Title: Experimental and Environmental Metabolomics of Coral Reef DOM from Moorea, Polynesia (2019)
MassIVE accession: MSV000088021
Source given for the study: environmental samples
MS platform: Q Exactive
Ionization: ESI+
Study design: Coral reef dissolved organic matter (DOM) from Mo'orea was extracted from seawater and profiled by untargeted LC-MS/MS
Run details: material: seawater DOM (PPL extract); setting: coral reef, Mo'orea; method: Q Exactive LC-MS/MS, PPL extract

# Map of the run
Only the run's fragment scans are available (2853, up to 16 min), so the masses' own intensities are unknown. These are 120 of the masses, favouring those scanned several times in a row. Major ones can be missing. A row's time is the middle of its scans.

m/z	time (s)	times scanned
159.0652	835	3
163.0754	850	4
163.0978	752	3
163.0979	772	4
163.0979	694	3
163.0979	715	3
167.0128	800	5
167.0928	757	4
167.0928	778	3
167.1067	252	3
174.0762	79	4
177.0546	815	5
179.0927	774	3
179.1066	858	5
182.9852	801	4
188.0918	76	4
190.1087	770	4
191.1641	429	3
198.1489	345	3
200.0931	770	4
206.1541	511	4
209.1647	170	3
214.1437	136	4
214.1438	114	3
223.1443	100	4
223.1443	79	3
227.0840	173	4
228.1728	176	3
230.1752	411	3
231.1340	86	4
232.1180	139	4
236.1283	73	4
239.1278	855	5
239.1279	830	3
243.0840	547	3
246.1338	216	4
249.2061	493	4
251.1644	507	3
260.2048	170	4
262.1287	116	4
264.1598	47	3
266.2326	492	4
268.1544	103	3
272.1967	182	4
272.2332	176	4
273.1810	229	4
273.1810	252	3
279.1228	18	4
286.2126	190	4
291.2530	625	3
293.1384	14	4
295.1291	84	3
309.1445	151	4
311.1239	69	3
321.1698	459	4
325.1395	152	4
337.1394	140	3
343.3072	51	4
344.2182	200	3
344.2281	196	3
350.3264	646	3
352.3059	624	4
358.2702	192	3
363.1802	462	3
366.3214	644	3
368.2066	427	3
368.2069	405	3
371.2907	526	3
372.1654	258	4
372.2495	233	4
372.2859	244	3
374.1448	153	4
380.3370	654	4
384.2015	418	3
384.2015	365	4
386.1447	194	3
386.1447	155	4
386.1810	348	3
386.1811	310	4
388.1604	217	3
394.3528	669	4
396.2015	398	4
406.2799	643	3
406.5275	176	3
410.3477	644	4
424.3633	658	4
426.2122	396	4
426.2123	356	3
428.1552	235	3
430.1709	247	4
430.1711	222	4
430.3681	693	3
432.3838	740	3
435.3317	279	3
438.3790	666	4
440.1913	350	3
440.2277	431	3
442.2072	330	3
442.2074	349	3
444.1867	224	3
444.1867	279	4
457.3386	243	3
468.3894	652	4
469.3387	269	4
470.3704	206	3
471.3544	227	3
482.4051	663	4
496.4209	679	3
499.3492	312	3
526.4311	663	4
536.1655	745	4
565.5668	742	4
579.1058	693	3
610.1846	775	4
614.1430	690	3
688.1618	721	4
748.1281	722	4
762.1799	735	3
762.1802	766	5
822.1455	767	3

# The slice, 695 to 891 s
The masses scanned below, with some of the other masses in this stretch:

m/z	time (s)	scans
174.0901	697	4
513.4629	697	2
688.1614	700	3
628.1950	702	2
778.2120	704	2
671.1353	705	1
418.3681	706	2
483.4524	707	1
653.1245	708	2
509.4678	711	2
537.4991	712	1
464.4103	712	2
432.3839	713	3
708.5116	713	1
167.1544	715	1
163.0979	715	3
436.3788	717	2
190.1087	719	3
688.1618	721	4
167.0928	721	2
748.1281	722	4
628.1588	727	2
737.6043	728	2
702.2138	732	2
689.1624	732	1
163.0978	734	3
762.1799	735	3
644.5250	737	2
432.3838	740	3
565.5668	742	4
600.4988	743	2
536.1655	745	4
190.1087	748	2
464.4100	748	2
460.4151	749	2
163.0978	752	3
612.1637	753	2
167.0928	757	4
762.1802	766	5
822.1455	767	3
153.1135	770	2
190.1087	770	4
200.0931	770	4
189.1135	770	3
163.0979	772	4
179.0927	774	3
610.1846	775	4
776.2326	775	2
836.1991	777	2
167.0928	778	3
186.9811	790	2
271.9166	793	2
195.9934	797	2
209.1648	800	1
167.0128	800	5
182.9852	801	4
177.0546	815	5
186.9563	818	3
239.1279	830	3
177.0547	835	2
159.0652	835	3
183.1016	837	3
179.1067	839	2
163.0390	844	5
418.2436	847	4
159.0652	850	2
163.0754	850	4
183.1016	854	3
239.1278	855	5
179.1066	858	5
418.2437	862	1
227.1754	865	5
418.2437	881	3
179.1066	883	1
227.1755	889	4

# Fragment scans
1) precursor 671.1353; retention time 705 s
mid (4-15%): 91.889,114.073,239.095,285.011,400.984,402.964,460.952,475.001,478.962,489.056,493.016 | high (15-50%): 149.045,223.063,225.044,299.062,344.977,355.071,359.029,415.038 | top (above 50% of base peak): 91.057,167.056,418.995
Reads as siloxane background ion. (p = 0.95)

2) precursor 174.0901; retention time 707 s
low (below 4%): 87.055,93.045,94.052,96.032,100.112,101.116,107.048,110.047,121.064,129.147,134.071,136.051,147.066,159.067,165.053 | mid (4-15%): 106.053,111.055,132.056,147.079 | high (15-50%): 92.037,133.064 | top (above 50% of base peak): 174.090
Precursor loses HCN to 147.079. Low-mass fragments fit 134.071 C7H8N3+, 132.056 C7H6N3+.

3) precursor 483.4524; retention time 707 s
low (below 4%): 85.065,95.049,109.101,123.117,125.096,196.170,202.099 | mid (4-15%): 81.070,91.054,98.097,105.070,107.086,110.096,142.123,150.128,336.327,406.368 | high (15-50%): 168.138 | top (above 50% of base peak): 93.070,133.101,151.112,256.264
Ion formula probably C29H59N2O3+. This ion alone may not settle the call. (p = 0.88).
Annotated peaks:
  81.070 = C6H9+
  91.054 = C7H7+
  93.070 = C7H9+
  98.097 = C6H12N+
  105.070 = C8H9+
  107.086 = C8H11+
  110.096 = C7H12N+
  133.101 = C10H13+
  142.123 = C8H16NO+
  150.128 = C10H16N+
  151.112 = C10H15O+
  168.138 = C10H18NO+
  256.264 = C16H34NO+
  336.327 = C22H42NO+ loss of C7H17NO2
  406.368 = C26H48NO2+

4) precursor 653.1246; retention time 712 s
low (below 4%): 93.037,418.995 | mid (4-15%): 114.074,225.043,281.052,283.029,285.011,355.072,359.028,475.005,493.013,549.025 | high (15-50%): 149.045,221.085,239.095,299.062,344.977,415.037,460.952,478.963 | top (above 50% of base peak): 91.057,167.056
Reads as siloxane background ion. (p = 0.95)

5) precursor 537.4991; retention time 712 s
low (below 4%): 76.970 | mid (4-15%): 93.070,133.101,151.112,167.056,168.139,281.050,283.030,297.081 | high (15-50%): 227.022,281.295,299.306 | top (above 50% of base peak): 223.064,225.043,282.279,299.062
Low-mass fragments fit 151.112 C10H15O+, 133.101 C10H13+, 93.070 C7H9+.

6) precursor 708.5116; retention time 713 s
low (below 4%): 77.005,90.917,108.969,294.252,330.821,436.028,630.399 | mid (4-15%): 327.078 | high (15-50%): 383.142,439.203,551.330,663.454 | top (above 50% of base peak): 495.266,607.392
Precursor loses C2H7N to 663.454. Ranked ion formulas (unconfirmed): C44H71NO4P+ 0.20.

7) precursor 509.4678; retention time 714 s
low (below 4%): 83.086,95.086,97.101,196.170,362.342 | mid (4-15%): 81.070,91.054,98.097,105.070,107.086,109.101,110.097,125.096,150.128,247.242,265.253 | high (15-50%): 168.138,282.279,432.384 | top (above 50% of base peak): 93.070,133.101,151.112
Ion formula probably C31H61N2O3+. This ion alone may not settle the call. (p = 0.86).
Annotated peaks:
  81.070 = C6H9+
  91.054 = C7H7+
  93.070 = C7H9+
  98.097 = C6H12N+
  105.070 = C8H9+
  107.086 = C8H11+
  109.101 = C8H13+
  110.097 = C7H12N+
  125.096 = C8H13O+
  133.101 = C10H13+
  150.128 = C10H16N+
  151.112 = C10H15O+
  168.138 = C10H18NO+
  247.242 = C18H31+
  265.253 = C18H33O+
  282.279 = C18H36NO+
  432.384 = C28H50NO2+

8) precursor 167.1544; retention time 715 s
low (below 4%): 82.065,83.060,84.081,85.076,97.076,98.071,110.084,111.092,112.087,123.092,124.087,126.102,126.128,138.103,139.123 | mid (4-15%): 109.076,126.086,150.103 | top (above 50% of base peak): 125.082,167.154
Ion formula probably C10H19N2+. The call may need more than this one scan.

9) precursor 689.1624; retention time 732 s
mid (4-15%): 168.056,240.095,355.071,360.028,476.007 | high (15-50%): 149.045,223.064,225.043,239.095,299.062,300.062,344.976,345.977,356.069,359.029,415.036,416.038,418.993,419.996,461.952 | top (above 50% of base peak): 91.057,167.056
Low-mass fragments fit 168.056 C10H6N3+, 149.045 C5H9O5+.

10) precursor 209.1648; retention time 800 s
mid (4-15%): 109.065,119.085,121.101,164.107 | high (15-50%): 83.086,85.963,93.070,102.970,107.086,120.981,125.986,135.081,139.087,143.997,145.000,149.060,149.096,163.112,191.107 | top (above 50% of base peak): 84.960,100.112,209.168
Precursor loses C2H7N to 164.107. Low-mass fragments fit 164.107 C10H14NO+, 163.112 C11H15O+, 149.096 C10H13O+, 139.087 C7H11N2O+, 135.081 C9H11O+, 121.101 C9H13+, 119.085 C9H11+, 109.065 C7H9O+, 107.086 C8H11+, 100.112 C6H14N+, 93.070 C7H9+, 83.086 C6H11+.

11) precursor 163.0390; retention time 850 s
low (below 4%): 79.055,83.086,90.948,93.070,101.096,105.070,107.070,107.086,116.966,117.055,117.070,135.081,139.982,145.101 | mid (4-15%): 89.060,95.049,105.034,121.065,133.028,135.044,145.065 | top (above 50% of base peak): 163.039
The ion is C9H7O3+.

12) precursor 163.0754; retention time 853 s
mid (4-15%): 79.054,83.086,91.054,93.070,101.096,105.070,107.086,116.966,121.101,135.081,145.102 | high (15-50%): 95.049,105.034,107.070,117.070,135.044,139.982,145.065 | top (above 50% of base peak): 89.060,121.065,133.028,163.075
The ion is C10H11O2+. (p = 1.00).
Annotated peaks:
  79.054 = C6H7+ loss of C4H4O2
  91.054 = C7H7+ loss of C3H4O2
  93.070 = C7H9+ loss of C3H2O2
  95.049 = C6H7O+ loss of C4H4O
  105.034 = C7H5O+ loss of C3H6O
  105.070 = C8H9+ loss of C2H2O2
  107.086 = C8H11+ loss of C2O2
  117.070 = C9H9+ loss of CH2O2
  121.065 = C8H9O+ loss of C2H2O
  133.028 = C8H5O2+ loss of C2H6
  135.044 = C8H7O2+ loss of C2H4
  135.081 = C9H11O+ loss of CO
  145.065 = C10H9O+ loss of H2O
  163.075 = C10H11O2+ (precursor)

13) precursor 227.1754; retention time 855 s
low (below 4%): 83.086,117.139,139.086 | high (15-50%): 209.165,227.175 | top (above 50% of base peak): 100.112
The ion is C12H23N2O2+. (p = 1.00).
Annotated peaks:
  100.112 = C6H14N+ loss of C6H9NO2
  209.165 = C12H21N2O+ loss of H2O
  227.175 = C12H23N2O2+ (precursor)

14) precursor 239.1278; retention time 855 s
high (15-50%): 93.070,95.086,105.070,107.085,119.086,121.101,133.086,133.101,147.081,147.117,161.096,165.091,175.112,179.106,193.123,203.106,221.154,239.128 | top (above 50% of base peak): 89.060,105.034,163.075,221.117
Likely formula C13H18O4 ([M+H]+, ion C13H19O4+). (p = 0.97).
Annotated peaks:
  89.060 = C4H9O2+ loss of C9H10O2
  93.070 = C7H9+ loss of C6H10O4
  95.086 = C7H11+ loss of C6H8O4
  105.034 = C7H5O+ loss of C6H14O3
  105.070 = C8H9+ loss of C5H10O4
  107.085 = C8H11+ loss of C5H8O4
  119.086 = C9H11+ loss of C4H8O4
  121.101 = C9H13+ loss of C4H6O4
  133.086 = C6H13O3+ loss of C7H6O
  133.101 = C10H13+ loss of C3H6O4
  147.081 = C10H11O+ loss of C3H8O3
  147.117 = C11H15+ loss of C2H4O4
  161.096 = C11H13O+ loss of C2H6O3
  163.075 = C10H11O2+ loss of C3H8O2
  165.091 = C10H13O2+ loss of C3H6O2
  175.112 = C12H15O+ loss of CH2O2 + H2O
  179.106 = C11H15O2+ loss of C2H4O2
  193.123 = C12H17O2+ loss of CH2O2
  203.106 = C13H15O2+ loss of 2 H2O
  221.117 = C13H17O3+ loss of H2O
  239.128 = C13H19O4+ (precursor)

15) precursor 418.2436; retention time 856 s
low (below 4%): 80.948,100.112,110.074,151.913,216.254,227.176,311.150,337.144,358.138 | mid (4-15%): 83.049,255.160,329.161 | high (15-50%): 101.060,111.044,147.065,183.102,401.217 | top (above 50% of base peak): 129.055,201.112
Tentative: (AA-BD)2 cylic (C20H32O8, [M+NH4]+), O=C1CCCCC(=O)OCCCCOC(=O)CCCCC(=O)OCCCCO1, or a close isomer.
Annotated peaks:
  83.049 = C5H7O+
  101.060 = C5H9O2+
  111.044 = C6H7O2+
  129.055 = C6H9O3+
  147.065 = C6H11O4+
  183.102 = C10H15O3+
  201.112 = C10H17O4+
  255.160 = C14H23O4+ loss of C6H13NO4
  401.217 = C20H33O8+ loss of NH3

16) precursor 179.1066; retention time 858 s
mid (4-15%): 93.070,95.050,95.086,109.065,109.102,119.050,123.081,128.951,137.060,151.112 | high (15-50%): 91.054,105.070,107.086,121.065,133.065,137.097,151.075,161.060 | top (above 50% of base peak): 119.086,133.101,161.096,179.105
The ion is C11H15O2+. (p = 1.00).
Annotated peaks:
  91.054 = C7H7+ loss of C4H8O2
  93.070 = C7H9+ loss of C4H6O2
  95.050 = C6H7O+ loss of C5H8O
  95.086 = C7H11+ loss of C4H4O2
  105.070 = C8H9+ loss of C3H6O2
  107.086 = C8H11+ loss of C3H4O2
  109.065 = C7H9O+ loss of C4H6O
  109.102 = C8H13+ loss of C3H2O2
  119.050 = C8H7O+ loss of C3H8O
  119.086 = C9H11+ loss of C2H4O2
  121.065 = C8H9O+ loss of C3H6O
  123.081 = C8H11O+ loss of C3H4O
  133.065 = C9H9O+ loss of C2H6O
  133.101 = C10H13+ loss of CH2O2
  137.060 = C8H9O2+ loss of C3H6
  137.097 = C9H13O+ loss of C2H2O
  151.075 = C9H11O2+ loss of C2H4
  151.112 = C10H15O+ loss of CO
  161.096 = C11H13O+ loss of H2O
  179.105 = C11H15O2+ (precursor)

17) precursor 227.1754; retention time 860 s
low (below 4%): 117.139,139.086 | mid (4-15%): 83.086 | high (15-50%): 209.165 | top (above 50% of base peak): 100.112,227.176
The ion is C12H23N2O2+. (p = 1.00).
Annotated peaks:
  83.086 = C6H11+ loss of C6H12N2O2
  100.112 = C6H14N+ loss of C6H9NO2
  209.165 = C12H21N2O+ loss of H2O
  227.176 = C12H23N2O2+ (precursor)

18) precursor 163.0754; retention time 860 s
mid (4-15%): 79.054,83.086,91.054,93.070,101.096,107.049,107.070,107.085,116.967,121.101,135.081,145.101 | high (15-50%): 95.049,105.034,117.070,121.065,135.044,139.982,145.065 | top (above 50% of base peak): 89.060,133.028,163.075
The ion is C10H11O2+. (p = 1.00).
Annotated peaks:
  79.054 = C6H7+ loss of C4H4O2
  91.054 = C7H7+ loss of C3H4O2
  93.070 = C7H9+ loss of C3H2O2
  95.049 = C6H7O+ loss of C4H4O
  105.034 = C7H5O+ loss of C3H6O
  107.049 = C7H7O+ loss of C3H4O
  107.085 = C8H11+ loss of C2O2
  117.070 = C9H9+ loss of CH2O2
  121.065 = C8H9O+ loss of C2H2O
  133.028 = C8H5O2+ loss of C2H6
  135.044 = C8H7O2+ loss of C2H4
  135.081 = C9H11O+ loss of CO
  145.065 = C10H9O+ loss of H2O
  163.075 = C10H11O2+ (precursor)

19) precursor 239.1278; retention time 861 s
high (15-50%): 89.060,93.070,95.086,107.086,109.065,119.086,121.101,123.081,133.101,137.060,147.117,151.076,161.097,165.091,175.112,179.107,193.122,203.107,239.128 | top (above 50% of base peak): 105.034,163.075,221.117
Likely formula C13H18O4 ([M+H]+, ion C13H19O4+). (p = 0.97).
Annotated peaks:
  89.060 = C4H9O2+ loss of C9H10O2
  93.070 = C7H9+ loss of C6H10O4
  95.086 = C7H11+ loss of C6H8O4
  105.034 = C7H5O+ loss of C6H14O3
  107.086 = C8H11+ loss of C5H8O4
  109.065 = C7H9O+ loss of C6H10O3
  119.086 = C9H11+ loss of C4H8O4
  121.101 = C9H13+ loss of C4H6O4
  123.081 = C8H11O+ loss of C5H8O3
  133.101 = C10H13+ loss of C3H6O4
  137.060 = C8H9O2+ loss of C5H10O2
  147.117 = C11H15+ loss of C2H4O4
  151.076 = C9H11O2+ loss of C4H8O2
  161.097 = C11H13O+ loss of C2H6O3
  163.075 = C10H11O2+ loss of C3H8O2
  165.091 = C10H13O2+ loss of C3H6O2
  175.112 = C12H15O+ loss of CH2O2 + H2O
  179.107 = C11H15O2+ loss of C2H4O2
  193.122 = C12H17O2+ loss of CH2O2
  203.107 = C13H15O2+ loss of 2 H2O
  221.117 = C13H17O3+ loss of H2O
  239.128 = C13H19O4+ (precursor)

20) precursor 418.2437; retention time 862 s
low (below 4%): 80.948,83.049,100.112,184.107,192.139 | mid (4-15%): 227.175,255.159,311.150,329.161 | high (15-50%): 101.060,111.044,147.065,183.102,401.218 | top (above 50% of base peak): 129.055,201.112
C20H32O8, [M+NH4]+: (AA-BD)2 cylic or an isomer (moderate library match). O=C1CCCCC(=O)OCCCCOC(=O)CCCCC(=O)OCCCCO1.
Annotated peaks:
  83.049 = C5H7O+
  101.060 = C5H9O2+
  111.044 = C6H7O2+
  129.055 = C6H9O3+
  147.065 = C6H11O4+
  183.102 = C10H15O3+
  201.112 = C10H17O4+
  255.159 = C14H23O4+ loss of C6H13NO4
  401.218 = C20H33O8+ loss of NH3

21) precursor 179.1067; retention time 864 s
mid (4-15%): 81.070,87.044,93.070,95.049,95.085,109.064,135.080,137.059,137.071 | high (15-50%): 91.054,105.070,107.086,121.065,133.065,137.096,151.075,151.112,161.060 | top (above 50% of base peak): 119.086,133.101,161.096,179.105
The ion is C11H15O2+. (p = 1.00).
Annotated peaks:
  81.070 = C6H9+ loss of C5H6O2
  87.044 = C4H7O2+ loss of C7H8
  91.054 = C7H7+ loss of C4H8O2
  93.070 = C7H9+ loss of C4H6O2
  95.049 = C6H7O+ loss of C5H8O
  95.085 = C7H11+ loss of C4H4O2
  105.070 = C8H9+ loss of C3H6O2
  107.086 = C8H11+ loss of C3H4O2
  109.064 = C7H9O+ loss of C4H6O
  119.086 = C9H11+ loss of C2H4O2
  121.065 = C8H9O+ loss of C3H6O
  133.065 = C9H9O+ loss of C2H6O
  133.101 = C10H13+ loss of CH2O2
  135.080 = C9H11O+ loss of C2H4O
  137.059 = C8H9O2+ loss of C3H6
  137.096 = C9H13O+ loss of C2H2O
  151.075 = C9H11O2+ loss of C2H4
  151.112 = C10H15O+ loss of CO
  161.096 = C11H13O+ loss of H2O
  179.105 = C11H15O2+ (precursor)

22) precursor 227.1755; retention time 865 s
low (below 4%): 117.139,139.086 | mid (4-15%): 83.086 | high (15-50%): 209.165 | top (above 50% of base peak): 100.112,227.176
The ion is C12H23N2O2+. (p = 1.00).
Annotated peaks:
  83.086 = C6H11+ loss of C6H12N2O2
  100.112 = C6H14N+ loss of C6H9NO2
  209.165 = C12H21N2O+ loss of H2O
  227.176 = C12H23N2O2+ (precursor)

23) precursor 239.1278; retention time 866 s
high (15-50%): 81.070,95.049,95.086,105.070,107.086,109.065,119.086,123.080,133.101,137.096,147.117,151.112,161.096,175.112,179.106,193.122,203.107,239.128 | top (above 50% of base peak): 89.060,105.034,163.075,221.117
Likely formula C13H18O4 ([M+H]+, ion C13H19O4+). (p = 0.97).
Annotated peaks:
  81.070 = C6H9+ loss of C7H10O4
  89.060 = C4H9O2+ loss of C9H10O2
  95.049 = C6H7O+ loss of C7H12O3
  95.086 = C7H11+ loss of C6H8O4
  105.034 = C7H5O+ loss of C6H14O3
  105.070 = C8H9+ loss of C5H10O4
  107.086 = C8H11+ loss of C5H8O4
  109.065 = C7H9O+ loss of C6H10O3
  119.086 = C9H11+ loss of C4H8O4
  123.080 = C8H11O+ loss of C5H8O3
  133.101 = C10H13+ loss of C3H6O4
  137.096 = C9H13O+ loss of C4H6O3
  147.117 = C11H15+ loss of C2H4O4
  151.112 = C10H15O+ loss of C3H4O3
  161.096 = C11H13O+ loss of C2H6O3
  163.075 = C10H11O2+ loss of C3H8O2
  175.112 = C12H15O+ loss of CH2O2 + H2O
  179.106 = C11H15O2+ loss of C2H4O2
  193.122 = C12H17O2+ loss of CH2O2
  203.107 = C13H15O2+ loss of 2 H2O
  221.117 = C13H17O3+ loss of H2O
  239.128 = C13H19O4+ (precursor)

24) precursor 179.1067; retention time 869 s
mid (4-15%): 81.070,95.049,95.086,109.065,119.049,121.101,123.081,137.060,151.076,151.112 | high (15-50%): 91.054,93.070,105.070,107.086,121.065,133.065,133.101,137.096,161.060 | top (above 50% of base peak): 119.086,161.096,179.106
The ion is C11H15O2+. (p = 1.00).
Annotated peaks:
  81.070 = C6H9+ loss of C5H6O2
  91.054 = C7H7+ loss of C4H8O2
  93.070 = C7H9+ loss of C4H6O2
  95.049 = C6H7O+ loss of C5H8O
  95.086 = C7H11+ loss of C4H4O2
  105.070 = C8H9+ loss of C3H6O2
  107.086 = C8H11+ loss of C3H4O2
  109.065 = C7H9O+ loss of C4H6O
  119.049 = C8H7O+ loss of C3H8O
  119.086 = C9H11+ loss of C2H4O2
  121.065 = C8H9O+ loss of C3H6O
  121.101 = C9H13+ loss of C2H2O2
  123.081 = C8H11O+ loss of C3H4O
  133.065 = C9H9O+ loss of C2H6O
  133.101 = C10H13+ loss of CH2O2
  137.060 = C8H9O2+ loss of C3H6
  137.096 = C9H13O+ loss of C2H2O
  151.076 = C9H11O2+ loss of C2H4
  151.112 = C10H15O+ loss of CO
  161.096 = C11H13O+ loss of H2O
  179.106 = C11H15O2+ (precursor)

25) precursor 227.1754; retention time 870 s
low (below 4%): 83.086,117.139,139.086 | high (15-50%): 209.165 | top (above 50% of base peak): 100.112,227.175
The ion is C12H23N2O2+. (p = 1.00).
Annotated peaks:
  100.112 = C6H14N+ loss of C6H9NO2
  209.165 = C12H21N2O+ loss of H2O
  227.175 = C12H23N2O2+ (precursor)

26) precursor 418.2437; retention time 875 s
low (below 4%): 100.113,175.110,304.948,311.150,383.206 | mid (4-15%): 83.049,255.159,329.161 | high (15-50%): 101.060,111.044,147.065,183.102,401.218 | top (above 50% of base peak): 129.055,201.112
Level 3: C20H32O8 | [M+NH4]+ | (AA-BD)2 cylic or isomer | O=C1CCCCC(=O)OCCCCOC(=O)CCCCC(=O)OCCCCO1.
Annotated peaks:
  83.049 = C5H7O+
  101.060 = C5H9O2+
  111.044 = C6H7O2+
  129.055 = C6H9O3+
  147.065 = C6H11O4+
  183.102 = C10H15O3+
  201.112 = C10H17O4+
  255.159 = C14H23O4+ loss of C6H13NO4
  401.218 = C20H33O8+ loss of NH3

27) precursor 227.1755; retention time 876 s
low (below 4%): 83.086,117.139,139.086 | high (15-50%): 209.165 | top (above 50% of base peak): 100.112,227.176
The ion is C12H23N2O2+. (p = 1.00).
Annotated peaks:
  100.112 = C6H14N+ loss of C6H9NO2
  209.165 = C12H21N2O+ loss of H2O
  227.176 = C12H23N2O2+ (precursor)

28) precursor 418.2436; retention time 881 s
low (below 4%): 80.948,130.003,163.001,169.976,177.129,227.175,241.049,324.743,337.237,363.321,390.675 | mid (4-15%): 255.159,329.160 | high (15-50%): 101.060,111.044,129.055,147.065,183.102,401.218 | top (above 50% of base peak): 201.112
C20H32O8, [M+NH4]+: (AA-BD)2 cylic or an isomer (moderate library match). O=C1CCCCC(=O)OCCCCOC(=O)CCCCC(=O)OCCCCO1.
Annotated peaks:
  101.060 = C5H9O2+
  111.044 = C6H7O2+
  129.055 = C6H9O3+
  147.065 = C6H11O4+
  183.102 = C10H15O3+
  201.112 = C10H17O4+
  255.159 = C14H23O4+ loss of C6H13NO4
  401.218 = C20H33O8+ loss of NH3

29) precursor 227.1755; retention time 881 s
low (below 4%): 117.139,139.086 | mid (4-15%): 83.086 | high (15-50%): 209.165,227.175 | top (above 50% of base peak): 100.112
The ion is C12H23N2O2+. (p = 1.00).
Annotated peaks:
  83.086 = C6H11+ loss of C6H12N2O2
  100.112 = C6H14N+ loss of C6H9NO2
  209.165 = C12H21N2O+ loss of H2O
  227.175 = C12H23N2O2+ (precursor)

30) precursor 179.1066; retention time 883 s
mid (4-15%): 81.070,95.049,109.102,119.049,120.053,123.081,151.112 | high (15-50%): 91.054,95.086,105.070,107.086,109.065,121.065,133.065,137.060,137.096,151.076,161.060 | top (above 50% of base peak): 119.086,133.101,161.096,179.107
The ion is C11H15O2+. (p = 1.00).
Annotated peaks:
  81.070 = C6H9+ loss of C5H6O2
  91.054 = C7H7+ loss of C4H8O2
  95.049 = C6H7O+ loss of C5H8O
  95.086 = C7H11+ loss of C4H4O2
  105.070 = C8H9+ loss of C3H6O2
  107.086 = C8H11+ loss of C3H4O2
  109.065 = C7H9O+ loss of C4H6O
  109.102 = C8H13+ loss of C3H2O2
  119.049 = C8H7O+ loss of C3H8O
  119.086 = C9H11+ loss of C2H4O2
  121.065 = C8H9O+ loss of C3H6O
  123.081 = C8H11O+ loss of C3H4O
  133.065 = C9H9O+ loss of C2H6O
  133.101 = C10H13+ loss of CH2O2
  137.060 = C8H9O2+ loss of C3H6
  137.096 = C9H13O+ loss of C2H2O
  151.076 = C9H11O2+ loss of C2H4
  151.112 = C10H15O+ loss of CO
  161.096 = C11H13O+ loss of H2O
  179.107 = C11H15O2+ (precursor)

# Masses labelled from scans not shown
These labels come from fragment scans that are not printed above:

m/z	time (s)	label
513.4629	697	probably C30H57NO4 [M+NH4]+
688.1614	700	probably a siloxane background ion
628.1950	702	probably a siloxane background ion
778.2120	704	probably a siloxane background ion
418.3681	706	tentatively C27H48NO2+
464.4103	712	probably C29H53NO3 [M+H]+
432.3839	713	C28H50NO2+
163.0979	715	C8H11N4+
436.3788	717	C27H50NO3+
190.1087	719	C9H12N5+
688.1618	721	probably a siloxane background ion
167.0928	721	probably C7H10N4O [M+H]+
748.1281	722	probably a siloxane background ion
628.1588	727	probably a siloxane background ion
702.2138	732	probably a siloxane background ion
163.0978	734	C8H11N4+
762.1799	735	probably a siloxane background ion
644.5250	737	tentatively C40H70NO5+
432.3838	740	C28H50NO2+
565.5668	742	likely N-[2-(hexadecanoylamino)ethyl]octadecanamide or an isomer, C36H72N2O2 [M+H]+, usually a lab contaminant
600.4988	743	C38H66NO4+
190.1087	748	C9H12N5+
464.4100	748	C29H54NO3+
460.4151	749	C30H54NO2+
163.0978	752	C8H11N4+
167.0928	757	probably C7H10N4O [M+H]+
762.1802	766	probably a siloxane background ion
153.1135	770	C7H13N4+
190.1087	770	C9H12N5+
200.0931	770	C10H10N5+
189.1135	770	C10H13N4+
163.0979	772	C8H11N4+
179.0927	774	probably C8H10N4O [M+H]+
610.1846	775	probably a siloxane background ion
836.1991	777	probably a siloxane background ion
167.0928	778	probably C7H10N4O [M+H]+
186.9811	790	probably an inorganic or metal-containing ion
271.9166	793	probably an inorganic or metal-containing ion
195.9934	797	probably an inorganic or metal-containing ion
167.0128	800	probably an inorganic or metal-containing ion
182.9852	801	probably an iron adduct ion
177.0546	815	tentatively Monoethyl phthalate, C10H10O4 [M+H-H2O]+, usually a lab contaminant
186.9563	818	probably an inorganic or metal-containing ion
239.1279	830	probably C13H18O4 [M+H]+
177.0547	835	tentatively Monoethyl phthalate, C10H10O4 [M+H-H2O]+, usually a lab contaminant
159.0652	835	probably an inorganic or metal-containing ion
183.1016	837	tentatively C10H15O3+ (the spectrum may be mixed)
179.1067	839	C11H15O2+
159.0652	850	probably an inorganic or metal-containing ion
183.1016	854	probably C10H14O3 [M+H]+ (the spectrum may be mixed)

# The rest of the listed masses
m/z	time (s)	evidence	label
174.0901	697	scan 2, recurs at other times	unknown (perhaps background, or a peak's tail)
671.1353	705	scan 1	probably a siloxane background ion
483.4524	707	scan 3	tentatively C29H59N2O3+
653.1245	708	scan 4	probably a siloxane background ion
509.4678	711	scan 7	tentatively C31H61N2O3+
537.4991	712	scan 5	unknown
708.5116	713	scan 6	unknown
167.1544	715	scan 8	tentatively C10H19N2+
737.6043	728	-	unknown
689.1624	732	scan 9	unknown
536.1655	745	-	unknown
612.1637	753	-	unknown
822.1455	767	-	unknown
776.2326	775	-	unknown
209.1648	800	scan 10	unknown
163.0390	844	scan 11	probably C9H7O3+
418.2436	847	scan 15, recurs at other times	tentatively (AA-BD)2 cylic or an isomer, C20H32O8 [M+NH4]+, usually a lab contaminant (perhaps background, or a peak's tail)
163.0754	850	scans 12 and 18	C10H11O2+
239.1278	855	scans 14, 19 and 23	probably C13H18O4 [M+H]+
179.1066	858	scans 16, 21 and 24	C11H15O2+
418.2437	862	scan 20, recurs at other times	tentatively (AA-BD)2 cylic or an isomer, C20H32O8 [M+NH4]+, usually a lab contaminant (perhaps background, or a peak's tail)
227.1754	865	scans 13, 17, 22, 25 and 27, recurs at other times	C12H23N2O2+ (perhaps background, or a peak's tail)
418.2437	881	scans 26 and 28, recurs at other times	tentatively (AA-BD)2 cylic or an isomer, C20H32O8 [M+NH4]+, usually a lab contaminant (perhaps background, or a peak's tail)
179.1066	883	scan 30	C11H15O2+
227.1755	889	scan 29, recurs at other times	C12H23N2O2+ (perhaps background, or a peak's tail)